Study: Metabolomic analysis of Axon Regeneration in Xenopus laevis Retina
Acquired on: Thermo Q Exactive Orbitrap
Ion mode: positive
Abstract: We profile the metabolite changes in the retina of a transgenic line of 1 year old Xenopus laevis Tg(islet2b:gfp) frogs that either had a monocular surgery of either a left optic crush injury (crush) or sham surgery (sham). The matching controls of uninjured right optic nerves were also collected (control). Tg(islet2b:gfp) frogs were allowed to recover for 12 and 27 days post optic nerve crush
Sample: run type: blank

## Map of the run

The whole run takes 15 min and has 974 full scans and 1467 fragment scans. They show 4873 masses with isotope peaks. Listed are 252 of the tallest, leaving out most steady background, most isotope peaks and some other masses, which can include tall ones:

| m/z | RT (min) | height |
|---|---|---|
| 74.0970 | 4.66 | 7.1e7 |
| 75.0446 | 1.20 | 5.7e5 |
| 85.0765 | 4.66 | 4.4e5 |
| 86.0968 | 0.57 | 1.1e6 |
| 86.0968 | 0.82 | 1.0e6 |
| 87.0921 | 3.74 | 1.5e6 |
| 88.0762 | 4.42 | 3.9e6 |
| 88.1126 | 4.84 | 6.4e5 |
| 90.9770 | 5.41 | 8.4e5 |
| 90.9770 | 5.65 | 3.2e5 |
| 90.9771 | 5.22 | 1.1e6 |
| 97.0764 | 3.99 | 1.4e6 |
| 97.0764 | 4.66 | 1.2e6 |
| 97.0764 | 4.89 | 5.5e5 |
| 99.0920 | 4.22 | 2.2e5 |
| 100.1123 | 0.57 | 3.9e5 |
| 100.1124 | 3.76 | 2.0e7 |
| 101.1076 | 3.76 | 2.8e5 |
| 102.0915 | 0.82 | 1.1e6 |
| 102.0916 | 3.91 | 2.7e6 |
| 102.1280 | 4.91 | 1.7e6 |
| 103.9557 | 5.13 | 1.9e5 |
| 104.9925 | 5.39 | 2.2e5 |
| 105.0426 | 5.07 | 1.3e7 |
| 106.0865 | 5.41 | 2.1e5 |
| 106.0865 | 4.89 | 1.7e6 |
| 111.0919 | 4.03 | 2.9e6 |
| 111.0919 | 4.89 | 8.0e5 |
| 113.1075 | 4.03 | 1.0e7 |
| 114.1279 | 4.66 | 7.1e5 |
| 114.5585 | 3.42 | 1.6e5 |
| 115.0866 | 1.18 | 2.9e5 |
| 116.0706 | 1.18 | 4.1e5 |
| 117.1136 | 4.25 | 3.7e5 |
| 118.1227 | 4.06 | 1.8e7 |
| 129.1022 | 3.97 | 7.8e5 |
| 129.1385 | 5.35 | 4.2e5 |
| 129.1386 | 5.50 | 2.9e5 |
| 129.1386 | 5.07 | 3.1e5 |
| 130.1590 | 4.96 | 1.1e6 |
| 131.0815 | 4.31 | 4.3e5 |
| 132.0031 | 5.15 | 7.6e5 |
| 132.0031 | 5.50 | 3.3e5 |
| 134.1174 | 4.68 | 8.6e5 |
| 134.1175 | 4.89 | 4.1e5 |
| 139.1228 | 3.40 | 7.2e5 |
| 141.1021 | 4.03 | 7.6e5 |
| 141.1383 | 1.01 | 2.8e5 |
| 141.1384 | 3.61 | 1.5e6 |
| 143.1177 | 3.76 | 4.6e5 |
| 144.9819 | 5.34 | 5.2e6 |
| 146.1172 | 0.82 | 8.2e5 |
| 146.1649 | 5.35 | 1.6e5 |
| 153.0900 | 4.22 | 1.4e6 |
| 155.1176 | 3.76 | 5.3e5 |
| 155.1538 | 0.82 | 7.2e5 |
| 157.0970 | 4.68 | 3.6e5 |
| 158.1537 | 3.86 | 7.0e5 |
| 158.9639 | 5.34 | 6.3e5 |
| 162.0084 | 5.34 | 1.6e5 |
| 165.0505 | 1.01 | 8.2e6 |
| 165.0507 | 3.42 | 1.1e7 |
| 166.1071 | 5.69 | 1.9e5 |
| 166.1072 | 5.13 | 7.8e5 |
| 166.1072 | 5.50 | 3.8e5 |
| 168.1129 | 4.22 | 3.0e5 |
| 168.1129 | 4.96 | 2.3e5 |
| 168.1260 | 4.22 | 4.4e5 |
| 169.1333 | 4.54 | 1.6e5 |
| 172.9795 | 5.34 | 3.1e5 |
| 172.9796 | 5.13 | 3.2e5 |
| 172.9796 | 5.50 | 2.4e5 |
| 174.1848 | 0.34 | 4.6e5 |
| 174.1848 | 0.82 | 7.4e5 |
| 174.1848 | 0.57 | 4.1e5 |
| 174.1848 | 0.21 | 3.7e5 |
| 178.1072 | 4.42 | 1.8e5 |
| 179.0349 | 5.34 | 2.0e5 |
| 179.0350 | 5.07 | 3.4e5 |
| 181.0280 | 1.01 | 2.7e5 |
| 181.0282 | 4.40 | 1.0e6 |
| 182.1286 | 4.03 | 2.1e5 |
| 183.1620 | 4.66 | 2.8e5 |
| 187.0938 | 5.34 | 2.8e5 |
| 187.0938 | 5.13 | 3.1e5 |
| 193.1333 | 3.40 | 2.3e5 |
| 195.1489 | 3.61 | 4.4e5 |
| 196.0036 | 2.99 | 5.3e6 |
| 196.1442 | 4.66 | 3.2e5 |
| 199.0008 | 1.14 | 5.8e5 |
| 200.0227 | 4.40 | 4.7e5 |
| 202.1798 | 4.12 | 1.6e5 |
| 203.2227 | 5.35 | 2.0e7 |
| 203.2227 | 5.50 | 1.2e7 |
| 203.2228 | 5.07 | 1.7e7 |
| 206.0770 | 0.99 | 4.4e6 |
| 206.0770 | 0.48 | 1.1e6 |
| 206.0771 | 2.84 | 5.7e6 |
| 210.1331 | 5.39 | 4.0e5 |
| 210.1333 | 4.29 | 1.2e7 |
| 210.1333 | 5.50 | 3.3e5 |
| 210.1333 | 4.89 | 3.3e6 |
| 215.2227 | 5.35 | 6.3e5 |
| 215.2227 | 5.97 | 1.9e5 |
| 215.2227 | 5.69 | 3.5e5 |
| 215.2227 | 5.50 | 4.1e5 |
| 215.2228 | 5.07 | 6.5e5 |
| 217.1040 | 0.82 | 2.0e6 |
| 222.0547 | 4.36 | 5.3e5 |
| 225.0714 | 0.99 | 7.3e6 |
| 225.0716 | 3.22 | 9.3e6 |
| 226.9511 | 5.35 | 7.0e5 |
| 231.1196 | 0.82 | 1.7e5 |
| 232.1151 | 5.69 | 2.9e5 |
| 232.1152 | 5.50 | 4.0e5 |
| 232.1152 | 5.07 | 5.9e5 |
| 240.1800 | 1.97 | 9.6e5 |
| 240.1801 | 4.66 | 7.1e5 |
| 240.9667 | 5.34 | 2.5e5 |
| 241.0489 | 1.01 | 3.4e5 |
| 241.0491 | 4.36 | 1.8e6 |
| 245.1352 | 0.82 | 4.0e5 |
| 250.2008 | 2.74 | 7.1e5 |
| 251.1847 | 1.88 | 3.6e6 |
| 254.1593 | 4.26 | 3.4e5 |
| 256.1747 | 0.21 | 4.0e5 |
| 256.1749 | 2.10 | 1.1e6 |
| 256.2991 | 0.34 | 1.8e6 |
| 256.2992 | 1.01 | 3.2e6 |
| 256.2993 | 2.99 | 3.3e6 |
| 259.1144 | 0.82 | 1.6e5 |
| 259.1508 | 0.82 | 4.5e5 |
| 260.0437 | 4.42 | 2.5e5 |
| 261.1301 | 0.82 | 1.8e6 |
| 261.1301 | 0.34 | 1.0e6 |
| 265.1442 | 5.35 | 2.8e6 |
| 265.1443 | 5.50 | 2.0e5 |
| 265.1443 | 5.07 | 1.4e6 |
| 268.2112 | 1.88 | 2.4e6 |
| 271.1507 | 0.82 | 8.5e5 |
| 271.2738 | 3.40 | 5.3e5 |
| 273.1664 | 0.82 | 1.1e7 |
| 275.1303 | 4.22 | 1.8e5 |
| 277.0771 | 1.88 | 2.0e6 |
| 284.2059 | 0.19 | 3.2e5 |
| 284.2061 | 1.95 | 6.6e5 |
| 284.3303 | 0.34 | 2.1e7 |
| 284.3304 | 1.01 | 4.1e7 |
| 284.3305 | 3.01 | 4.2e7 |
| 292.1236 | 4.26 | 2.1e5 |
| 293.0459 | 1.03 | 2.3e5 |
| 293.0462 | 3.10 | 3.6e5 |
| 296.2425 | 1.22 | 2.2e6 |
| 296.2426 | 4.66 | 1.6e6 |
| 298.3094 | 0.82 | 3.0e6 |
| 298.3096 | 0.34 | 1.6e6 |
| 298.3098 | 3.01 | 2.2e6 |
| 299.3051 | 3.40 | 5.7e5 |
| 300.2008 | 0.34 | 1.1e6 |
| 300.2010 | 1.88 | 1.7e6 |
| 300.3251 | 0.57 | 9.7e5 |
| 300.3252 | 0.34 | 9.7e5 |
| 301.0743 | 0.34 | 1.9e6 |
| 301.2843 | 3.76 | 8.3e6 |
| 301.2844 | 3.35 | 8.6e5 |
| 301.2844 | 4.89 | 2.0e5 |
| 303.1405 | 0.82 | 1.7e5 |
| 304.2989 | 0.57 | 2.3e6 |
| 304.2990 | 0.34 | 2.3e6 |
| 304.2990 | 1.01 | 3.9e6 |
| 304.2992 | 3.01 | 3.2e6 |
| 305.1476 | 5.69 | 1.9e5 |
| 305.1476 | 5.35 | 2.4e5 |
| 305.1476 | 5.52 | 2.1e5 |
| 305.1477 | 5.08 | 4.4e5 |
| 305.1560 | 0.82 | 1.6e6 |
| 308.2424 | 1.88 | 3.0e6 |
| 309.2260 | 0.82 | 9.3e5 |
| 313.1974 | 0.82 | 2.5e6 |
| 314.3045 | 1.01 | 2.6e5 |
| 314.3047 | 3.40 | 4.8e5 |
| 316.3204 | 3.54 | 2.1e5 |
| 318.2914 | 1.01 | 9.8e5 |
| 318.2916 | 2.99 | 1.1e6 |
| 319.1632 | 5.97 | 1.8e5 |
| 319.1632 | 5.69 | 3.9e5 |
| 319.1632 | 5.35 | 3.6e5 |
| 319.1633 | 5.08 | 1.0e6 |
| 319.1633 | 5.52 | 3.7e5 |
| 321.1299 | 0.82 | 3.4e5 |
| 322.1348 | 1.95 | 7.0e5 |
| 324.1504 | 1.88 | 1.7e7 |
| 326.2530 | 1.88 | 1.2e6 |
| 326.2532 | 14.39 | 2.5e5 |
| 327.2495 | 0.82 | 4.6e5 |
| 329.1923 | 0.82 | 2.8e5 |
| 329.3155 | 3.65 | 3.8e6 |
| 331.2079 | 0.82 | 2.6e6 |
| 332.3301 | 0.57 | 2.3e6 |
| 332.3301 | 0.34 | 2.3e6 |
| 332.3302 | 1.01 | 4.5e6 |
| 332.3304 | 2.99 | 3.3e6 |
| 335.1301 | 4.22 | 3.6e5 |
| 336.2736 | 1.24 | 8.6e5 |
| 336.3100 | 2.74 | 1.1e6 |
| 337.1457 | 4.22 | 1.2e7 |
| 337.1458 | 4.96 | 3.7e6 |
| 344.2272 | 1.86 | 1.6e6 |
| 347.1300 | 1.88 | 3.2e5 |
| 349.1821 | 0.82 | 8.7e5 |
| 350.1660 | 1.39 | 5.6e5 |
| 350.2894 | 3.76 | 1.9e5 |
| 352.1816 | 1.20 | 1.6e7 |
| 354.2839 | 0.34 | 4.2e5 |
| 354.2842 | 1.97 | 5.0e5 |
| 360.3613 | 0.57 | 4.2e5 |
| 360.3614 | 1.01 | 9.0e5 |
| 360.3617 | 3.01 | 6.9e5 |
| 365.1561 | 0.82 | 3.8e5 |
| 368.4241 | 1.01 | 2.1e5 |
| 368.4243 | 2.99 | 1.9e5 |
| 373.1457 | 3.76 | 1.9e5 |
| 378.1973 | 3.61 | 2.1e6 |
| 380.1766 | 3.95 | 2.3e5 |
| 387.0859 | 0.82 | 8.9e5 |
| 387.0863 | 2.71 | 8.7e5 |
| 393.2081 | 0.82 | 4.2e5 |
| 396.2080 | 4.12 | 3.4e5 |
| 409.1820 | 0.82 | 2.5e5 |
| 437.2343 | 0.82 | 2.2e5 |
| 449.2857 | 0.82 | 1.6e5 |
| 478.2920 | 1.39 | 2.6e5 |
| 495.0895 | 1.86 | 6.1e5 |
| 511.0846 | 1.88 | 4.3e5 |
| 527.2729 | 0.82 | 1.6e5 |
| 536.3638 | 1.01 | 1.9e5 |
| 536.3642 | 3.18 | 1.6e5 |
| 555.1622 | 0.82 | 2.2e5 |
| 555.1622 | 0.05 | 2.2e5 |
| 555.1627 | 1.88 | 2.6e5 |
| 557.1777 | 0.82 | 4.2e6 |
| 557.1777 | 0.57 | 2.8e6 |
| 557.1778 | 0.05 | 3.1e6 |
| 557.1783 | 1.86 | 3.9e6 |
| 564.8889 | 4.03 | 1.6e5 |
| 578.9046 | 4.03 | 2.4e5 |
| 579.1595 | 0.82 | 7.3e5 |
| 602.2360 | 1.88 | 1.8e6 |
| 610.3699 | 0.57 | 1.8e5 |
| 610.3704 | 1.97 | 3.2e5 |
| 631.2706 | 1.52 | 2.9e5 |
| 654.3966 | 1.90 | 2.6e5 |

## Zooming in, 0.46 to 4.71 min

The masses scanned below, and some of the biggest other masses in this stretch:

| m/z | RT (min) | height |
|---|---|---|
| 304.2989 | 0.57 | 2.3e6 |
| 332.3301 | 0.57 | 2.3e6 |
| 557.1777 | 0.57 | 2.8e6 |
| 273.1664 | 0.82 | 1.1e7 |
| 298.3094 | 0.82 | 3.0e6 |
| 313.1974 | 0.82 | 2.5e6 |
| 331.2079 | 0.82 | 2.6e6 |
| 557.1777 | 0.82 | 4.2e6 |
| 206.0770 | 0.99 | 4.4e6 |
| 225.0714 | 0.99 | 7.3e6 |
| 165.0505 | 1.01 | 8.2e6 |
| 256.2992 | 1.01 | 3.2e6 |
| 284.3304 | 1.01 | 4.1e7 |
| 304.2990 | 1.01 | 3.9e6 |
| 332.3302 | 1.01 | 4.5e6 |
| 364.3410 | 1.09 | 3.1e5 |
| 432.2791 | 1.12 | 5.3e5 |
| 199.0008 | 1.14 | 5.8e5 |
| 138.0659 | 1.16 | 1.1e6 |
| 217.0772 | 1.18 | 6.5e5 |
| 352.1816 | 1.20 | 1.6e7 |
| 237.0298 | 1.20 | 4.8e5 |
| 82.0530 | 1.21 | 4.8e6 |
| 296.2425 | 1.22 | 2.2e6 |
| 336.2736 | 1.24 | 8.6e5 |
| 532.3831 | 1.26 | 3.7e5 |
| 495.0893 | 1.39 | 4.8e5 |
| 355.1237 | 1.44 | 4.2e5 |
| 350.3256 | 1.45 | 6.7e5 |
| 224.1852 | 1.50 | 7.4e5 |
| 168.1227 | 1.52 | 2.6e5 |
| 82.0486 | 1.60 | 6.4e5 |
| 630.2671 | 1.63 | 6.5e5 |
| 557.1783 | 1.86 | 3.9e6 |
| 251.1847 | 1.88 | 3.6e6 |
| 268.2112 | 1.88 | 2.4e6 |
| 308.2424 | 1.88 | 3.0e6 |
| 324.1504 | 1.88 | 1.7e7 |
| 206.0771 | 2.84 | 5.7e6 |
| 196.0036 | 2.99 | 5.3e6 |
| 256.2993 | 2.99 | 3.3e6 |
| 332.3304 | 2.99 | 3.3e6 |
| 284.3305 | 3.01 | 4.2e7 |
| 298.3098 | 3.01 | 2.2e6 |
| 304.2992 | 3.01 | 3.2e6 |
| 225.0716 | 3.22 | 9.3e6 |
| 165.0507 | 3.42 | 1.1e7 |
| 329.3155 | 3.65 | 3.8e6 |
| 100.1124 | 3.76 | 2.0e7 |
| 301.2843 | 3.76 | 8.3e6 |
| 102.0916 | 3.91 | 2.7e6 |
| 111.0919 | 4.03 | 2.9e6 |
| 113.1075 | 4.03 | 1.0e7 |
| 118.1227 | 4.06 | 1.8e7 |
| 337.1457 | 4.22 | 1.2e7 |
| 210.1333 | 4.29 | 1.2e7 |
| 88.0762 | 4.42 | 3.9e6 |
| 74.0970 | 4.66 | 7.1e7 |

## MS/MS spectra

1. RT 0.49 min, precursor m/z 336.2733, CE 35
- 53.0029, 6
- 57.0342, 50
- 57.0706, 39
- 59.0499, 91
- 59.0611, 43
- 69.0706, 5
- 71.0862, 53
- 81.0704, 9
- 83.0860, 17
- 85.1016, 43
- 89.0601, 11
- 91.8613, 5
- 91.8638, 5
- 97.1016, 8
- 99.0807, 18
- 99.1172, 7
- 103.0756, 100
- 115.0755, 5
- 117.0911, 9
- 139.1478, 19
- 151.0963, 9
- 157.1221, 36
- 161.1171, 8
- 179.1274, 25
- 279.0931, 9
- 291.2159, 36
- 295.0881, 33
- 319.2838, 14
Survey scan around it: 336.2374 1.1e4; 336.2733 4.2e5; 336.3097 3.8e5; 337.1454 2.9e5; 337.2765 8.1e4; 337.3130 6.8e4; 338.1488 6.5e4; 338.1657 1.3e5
Precursor loses C2H7N to 291.2159. Best ion formula, uncertain: C17H38NO5+. (p = 0.88)

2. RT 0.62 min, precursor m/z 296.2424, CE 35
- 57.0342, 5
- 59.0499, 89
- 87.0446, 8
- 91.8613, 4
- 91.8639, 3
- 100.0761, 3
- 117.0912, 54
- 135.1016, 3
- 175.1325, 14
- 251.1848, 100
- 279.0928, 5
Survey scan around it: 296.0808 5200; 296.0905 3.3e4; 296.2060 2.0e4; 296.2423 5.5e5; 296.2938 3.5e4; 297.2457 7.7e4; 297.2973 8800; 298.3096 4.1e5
Precursor loses C2H7N to 251.1848. Best ion formula, uncertain: C14H34NO5+. (p = 0.71).
Possible structures for C14H30O5 [M+NH4]+ (probability):
  27% CCOCC(C)OCC(C)OCC(C)OCC(C)O
  8% 2-[2-[2-(2-ethoxypropoxy)propoxy]propoxy]propan-1-ol, CCOC(C)COC(C)COC(C)COC(C)CO
  3% CCOCCCOCCCOCCCOCCCO (in silico)
  62% something else

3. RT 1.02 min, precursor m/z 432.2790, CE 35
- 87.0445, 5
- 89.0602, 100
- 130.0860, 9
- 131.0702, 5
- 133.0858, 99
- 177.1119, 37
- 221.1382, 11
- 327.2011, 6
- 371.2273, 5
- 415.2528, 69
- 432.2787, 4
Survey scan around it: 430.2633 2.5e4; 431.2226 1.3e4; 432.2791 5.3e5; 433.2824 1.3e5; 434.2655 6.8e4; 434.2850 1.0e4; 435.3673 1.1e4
Precursor loses NH3 to 415.2528. Peaks explained: 415.2528 C18H39O10+, 327.2011 C14H31O8+, 221.1382 C10H21O5+, 177.1119 C8H17O4+, 133.0858 C6H13O3+, 89.0602 C4H9O2+. Likely Nonaethylene glycol, OCCOCCOCCOCCOCCOCCOCCOCCOCCO (C18H38O10, [M+NH4]+). (p = 0.87). Likely class: Organooxygen compounds.
Possible structures for C18H38O10 [M+NH4]+ (probability):
  87% Nonaethylene glycol, OCCOCCOCCOCCOCCOCCOCCOCCOCCO
  13% something else

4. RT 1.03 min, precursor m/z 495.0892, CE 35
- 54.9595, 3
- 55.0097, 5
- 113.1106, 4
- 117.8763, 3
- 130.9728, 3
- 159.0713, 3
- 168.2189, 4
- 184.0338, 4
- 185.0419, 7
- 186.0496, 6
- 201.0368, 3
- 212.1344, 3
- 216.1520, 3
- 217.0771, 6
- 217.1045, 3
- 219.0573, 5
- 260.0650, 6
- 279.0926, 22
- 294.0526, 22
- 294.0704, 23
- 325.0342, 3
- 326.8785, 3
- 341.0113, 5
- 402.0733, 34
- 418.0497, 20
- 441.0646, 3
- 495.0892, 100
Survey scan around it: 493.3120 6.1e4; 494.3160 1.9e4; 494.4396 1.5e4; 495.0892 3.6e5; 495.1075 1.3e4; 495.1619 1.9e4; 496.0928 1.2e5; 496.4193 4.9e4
Best ion formula, uncertain: C30H23OS3+.

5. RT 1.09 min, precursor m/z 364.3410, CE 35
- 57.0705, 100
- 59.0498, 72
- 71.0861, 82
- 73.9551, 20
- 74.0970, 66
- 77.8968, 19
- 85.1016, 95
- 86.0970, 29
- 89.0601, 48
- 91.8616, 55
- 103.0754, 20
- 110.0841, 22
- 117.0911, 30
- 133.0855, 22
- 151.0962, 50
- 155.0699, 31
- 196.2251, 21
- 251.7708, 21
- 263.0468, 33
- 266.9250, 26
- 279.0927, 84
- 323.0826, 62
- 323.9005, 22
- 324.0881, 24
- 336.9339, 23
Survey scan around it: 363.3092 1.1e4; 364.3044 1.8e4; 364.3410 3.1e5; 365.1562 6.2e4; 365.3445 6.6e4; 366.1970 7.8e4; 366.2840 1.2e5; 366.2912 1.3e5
Best ion formula, uncertain: C20H46NO4+. This spectrum alone may not be enough to confirm it. (p = 0.63)

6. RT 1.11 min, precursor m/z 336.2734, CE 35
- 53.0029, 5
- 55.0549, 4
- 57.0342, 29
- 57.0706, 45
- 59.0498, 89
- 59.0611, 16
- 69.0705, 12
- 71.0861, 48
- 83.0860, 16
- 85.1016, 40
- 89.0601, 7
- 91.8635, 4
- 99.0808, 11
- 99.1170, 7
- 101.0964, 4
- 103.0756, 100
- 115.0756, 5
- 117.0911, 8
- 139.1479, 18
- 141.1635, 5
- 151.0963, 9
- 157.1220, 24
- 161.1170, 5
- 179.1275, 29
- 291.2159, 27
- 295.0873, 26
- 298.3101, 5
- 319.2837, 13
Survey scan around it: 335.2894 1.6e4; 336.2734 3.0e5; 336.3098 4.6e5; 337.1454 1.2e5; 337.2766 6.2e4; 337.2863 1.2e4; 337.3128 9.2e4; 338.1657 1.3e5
Best ion formula, uncertain: C17H38NO5+. (p = 0.88) The spectrum may be mixed.

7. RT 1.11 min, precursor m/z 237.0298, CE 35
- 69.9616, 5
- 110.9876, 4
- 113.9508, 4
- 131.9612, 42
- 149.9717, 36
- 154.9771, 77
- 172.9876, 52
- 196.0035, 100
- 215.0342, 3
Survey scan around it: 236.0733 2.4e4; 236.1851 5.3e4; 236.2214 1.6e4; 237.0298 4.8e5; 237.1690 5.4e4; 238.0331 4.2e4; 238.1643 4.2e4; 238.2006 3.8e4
Reads as inorganic or metal-containing ion. (p = 0.80)

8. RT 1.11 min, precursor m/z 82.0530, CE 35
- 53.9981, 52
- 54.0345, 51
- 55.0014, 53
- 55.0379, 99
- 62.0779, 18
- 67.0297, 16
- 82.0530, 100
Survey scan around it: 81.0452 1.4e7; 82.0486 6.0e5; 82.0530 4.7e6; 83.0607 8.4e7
Low-mass fragments fit 67.0297 C3H3N2+, 54.0345 C3H4N+. Formula: undetermined. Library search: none.

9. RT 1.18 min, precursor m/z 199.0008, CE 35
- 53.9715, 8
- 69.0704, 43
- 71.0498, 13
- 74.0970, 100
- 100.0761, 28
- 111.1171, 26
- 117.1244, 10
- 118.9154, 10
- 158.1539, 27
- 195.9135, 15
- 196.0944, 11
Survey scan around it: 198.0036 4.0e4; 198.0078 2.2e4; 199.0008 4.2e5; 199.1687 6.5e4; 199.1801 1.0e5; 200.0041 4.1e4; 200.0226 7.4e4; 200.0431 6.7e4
Formula: undetermined. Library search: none.

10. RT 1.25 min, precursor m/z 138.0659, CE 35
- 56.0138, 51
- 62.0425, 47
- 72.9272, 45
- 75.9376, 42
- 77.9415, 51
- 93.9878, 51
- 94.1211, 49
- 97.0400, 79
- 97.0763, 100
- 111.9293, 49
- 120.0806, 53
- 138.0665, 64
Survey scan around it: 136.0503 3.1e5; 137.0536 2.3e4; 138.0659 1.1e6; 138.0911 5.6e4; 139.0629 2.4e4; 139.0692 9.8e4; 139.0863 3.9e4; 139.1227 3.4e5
Best ion formula, uncertain: C6H8N3O+. This spectrum alone may not be enough to confirm it.

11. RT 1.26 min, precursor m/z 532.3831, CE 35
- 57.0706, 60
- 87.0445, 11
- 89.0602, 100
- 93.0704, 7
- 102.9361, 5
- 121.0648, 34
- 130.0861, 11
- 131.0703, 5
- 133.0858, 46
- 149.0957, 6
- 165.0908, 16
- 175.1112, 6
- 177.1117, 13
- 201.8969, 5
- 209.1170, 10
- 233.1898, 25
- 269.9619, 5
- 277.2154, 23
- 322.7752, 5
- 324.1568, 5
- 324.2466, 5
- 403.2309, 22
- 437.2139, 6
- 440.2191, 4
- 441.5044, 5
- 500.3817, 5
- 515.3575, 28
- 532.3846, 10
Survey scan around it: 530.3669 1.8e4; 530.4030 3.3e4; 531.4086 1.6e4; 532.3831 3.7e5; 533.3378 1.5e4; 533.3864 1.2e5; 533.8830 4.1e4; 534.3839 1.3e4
Precursor loses NH3 to 515.3575. Assigned ions: 121.0648 C8H9O+, 57.0706 C4H9+. [M+NH4]+ of C28H50O8; a weak lead is CC(C)(C)CC(C)(C)c1ccc(OCCOCCOCCOCCOCCOCCOCCO)cc1 or something close to it. (p = 0.52). Likely class: Benzene and substituted derivatives.
Possible structures for C28H50O8 [M+NH4]+ (probability):
  44% CC(C)(C)CC(C)(C)c1ccc(OCCOCCOCCOCCOCCOCCOCCO)cc1
  56% something else

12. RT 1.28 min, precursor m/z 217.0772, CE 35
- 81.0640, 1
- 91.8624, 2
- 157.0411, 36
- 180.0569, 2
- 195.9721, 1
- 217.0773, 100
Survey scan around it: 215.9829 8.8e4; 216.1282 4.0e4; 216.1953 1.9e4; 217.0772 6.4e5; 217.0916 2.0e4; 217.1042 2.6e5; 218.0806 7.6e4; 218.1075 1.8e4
Best ion formula, uncertain: C13H14OP+. This scan alone may not settle the call.

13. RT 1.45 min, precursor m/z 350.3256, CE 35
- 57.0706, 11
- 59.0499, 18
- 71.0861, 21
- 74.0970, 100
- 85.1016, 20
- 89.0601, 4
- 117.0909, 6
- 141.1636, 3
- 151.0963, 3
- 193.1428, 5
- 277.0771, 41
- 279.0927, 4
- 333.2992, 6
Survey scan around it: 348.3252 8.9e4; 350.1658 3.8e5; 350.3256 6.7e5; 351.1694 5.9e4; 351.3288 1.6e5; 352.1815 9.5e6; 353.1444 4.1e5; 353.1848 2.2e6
Best ion formula, uncertain: C19H44NO4+. (p = 0.81)

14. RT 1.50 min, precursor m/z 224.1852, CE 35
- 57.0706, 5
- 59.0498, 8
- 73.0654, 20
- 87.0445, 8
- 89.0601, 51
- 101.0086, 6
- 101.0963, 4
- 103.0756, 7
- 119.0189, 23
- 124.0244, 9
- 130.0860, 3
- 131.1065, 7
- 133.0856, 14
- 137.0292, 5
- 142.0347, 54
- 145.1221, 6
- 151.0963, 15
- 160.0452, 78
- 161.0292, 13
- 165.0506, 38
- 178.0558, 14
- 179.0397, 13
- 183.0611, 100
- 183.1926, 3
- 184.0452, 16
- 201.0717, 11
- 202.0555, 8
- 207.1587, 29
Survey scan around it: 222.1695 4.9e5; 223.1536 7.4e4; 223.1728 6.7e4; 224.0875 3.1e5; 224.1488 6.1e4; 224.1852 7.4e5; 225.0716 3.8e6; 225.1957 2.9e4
Precursor loses NH3 to 207.1587. Best ion formula, uncertain: C10H26NO4+. This spectrum alone may not be enough to confirm it. Much of the strong signal is not assigned to this ion.

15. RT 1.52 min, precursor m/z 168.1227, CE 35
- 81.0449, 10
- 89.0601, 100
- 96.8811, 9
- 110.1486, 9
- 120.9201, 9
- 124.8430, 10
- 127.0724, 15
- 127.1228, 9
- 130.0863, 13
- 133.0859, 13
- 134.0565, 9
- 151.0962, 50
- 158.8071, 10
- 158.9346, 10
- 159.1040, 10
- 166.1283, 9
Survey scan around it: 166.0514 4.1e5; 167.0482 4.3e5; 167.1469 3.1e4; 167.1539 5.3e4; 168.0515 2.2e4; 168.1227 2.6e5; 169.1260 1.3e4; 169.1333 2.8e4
Precursor loses NH3 to 151.0962, H2O + NH3 to 133.0859. Best ion formula, uncertain: C6H18NO4+. (p = 0.89)

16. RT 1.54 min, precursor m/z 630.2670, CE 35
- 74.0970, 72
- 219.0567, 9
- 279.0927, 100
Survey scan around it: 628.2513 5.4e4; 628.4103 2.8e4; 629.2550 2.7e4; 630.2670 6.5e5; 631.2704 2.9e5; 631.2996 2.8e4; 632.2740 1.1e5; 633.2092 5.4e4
Low-mass fragments fit 74.0970 C4H12N+. Candidate ion formulas, none certain: C29H45NO12P+ 0.13. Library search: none.

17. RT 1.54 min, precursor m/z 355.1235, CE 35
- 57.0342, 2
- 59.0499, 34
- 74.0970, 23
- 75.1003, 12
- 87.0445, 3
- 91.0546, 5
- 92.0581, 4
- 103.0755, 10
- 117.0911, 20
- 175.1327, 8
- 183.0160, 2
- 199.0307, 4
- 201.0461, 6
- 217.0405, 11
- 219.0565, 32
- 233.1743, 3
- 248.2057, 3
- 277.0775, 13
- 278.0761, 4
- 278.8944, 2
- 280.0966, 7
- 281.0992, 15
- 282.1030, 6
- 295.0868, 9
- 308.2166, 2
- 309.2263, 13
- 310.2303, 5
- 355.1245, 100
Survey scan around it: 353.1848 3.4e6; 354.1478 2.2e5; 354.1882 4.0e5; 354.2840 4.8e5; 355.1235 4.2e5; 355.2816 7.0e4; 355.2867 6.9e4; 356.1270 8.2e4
Precursor loses C6H6 to 277.0775. Low-mass fragments fit 91.0546 C7H7+, 87.0445 C4H7O2+, 74.0970 C4H12N+, 59.0499 C3H7O+, 57.0342 C3H5O+. Often a marker: 91.0546 (benzyl or tropylium); isomers are possible. Formula: undetermined. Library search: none.

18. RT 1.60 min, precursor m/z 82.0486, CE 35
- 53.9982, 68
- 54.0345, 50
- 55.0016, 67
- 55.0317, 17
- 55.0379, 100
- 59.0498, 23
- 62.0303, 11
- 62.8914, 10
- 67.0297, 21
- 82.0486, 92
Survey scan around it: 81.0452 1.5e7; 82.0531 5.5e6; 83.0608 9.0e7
Precursor loses HCN to 55.0379. Formula: undetermined. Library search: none. The spectrum may be mixed.

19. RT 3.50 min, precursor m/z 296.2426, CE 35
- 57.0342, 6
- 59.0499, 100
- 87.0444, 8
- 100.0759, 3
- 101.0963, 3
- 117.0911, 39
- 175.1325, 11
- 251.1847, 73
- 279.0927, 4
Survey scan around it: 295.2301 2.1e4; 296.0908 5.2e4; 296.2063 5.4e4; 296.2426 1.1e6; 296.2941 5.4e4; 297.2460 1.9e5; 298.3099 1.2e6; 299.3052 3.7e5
Precursor loses C2H7N to 251.1847. Best ion formula, uncertain: C14H34NO5+. (p = 0.71).
Possible structures for C14H30O5 [M+NH4]+ (probability):
  27% CCOCC(C)OCC(C)OCC(C)OCC(C)O
  8% 2-[2-[2-(2-ethoxypropoxy)propoxy]propoxy]propan-1-ol, CCOC(C)COC(C)COC(C)COC(C)CO
  3% CCOCCCOCCCOCCCOCCCO (in silico)
  62% something else

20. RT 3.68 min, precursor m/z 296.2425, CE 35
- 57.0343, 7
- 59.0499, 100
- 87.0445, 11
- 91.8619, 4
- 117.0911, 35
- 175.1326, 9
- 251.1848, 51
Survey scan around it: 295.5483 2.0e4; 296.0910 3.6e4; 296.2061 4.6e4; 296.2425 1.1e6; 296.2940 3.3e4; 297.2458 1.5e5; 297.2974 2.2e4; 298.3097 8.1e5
Precursor loses C2H7N to 251.1848. Peaks explained: 251.1848 C12H27O5+, 117.0911 C6H13O2+, 87.0445 C4H7O2+, 59.0499 C3H7O+. Best ion formula, uncertain: C14H34NO5+. (p = 0.71).
Possible structures for C14H30O5 [M+NH4]+ (probability):
  27% CCOCC(C)OCC(C)OCC(C)OCC(C)O
  8% 2-[2-[2-(2-ethoxypropoxy)propoxy]propoxy]propan-1-ol, CCOC(C)COC(C)COC(C)COC(C)CO
  3% CCOCCCOCCCOCCCOCCCO (in silico)
  62% something else

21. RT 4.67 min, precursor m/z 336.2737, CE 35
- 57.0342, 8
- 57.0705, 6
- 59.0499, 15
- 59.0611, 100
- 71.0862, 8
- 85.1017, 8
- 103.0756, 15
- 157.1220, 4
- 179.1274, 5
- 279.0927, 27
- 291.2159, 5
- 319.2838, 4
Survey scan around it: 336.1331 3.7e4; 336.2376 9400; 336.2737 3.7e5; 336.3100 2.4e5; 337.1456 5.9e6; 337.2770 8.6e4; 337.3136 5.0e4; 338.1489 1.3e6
Fragments: 103.0756 C5H11O2+, 59.0499 C3H7O+. Best ion formula, uncertain: C17H38NO5+. Much of the strong signal is not assigned to this ion.

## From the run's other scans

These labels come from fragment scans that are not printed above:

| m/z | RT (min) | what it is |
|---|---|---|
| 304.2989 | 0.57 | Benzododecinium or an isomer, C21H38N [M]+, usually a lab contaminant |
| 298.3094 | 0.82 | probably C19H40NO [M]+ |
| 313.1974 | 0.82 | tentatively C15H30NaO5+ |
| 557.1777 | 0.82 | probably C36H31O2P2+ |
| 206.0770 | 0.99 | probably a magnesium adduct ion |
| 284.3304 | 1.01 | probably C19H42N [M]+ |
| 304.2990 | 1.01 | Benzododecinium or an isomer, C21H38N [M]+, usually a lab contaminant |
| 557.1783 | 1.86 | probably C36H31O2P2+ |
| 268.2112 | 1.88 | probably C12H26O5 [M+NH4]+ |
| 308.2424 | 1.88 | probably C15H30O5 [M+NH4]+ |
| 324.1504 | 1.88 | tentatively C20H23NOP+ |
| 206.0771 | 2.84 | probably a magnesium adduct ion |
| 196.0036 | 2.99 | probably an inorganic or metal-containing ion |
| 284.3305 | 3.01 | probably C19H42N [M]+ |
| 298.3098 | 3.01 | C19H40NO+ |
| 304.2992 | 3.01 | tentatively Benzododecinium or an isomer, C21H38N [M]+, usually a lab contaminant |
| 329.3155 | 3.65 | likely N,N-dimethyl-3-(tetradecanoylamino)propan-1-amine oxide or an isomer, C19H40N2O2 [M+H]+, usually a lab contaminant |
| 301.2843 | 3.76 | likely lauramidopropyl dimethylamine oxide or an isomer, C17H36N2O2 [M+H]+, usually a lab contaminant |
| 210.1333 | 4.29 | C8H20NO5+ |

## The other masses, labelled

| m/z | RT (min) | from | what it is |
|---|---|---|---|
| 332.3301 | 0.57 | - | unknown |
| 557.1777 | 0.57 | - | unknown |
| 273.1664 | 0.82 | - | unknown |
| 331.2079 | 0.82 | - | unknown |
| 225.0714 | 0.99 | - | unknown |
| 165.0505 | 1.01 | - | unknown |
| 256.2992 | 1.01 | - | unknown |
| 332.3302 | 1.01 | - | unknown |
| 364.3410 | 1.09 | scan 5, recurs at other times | tentatively C20H46NO4+ (perhaps background, or a peak's tail) |
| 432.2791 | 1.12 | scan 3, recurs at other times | likely Nonaethylene glycol, C18H38O10 [M+NH4]+, usually a lab contaminant (perhaps background, or a peak's tail) |
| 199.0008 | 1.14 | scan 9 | unknown |
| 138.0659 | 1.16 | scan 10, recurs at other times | tentatively C6H8N3O+ (perhaps background, or a peak's tail) |
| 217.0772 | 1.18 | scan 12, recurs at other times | tentatively C13H14OP+ (perhaps background, or a peak's tail) |
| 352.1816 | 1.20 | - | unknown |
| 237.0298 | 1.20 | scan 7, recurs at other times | probably an inorganic or metal-containing ion (perhaps background, or a peak's tail) |
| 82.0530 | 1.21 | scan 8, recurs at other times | unknown (perhaps background, or a peak's tail) |
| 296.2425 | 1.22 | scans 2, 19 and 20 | tentatively C14H34NO5+ |
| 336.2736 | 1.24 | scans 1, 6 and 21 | tentatively C17H38NO5+ |
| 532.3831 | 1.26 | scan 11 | tentatively CC(C)(C)CC(C)(C)c1ccc(OCCOCCOCCOCCOCCOCCOCCO)cc1 or an isomer, C28H50O8 [M+NH4]+, usually a lab contaminant |
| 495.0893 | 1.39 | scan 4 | tentatively C30H23OS3+ |
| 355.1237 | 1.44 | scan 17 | unknown |
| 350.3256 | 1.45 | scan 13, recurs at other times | tentatively C19H44NO4+ (perhaps background, or a peak's tail) |
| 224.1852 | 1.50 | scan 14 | tentatively C10H26NO4+ (the spectrum may be mixed) |
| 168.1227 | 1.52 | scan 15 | tentatively C6H18NO4+ |
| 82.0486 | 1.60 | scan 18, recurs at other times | unknown (perhaps background, or a peak's tail) |
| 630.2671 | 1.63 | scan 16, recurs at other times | unknown (perhaps background, or a peak's tail) |
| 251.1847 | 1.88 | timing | probably [M+H]+ of the molecule that gives 268.2112 (C12H26O5) |
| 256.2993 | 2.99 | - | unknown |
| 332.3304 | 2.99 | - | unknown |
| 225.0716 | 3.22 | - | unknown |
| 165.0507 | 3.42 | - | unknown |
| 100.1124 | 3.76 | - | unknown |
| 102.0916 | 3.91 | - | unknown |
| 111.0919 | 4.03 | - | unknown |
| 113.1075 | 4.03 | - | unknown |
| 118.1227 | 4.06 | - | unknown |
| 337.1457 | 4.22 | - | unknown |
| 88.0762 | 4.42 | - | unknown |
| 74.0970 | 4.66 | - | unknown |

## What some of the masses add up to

- At 1.88 min, 2 masses probably come from one molecule, C12H26O5: 268.2112 [M+NH4]+ and 251.1847 [M+H]+.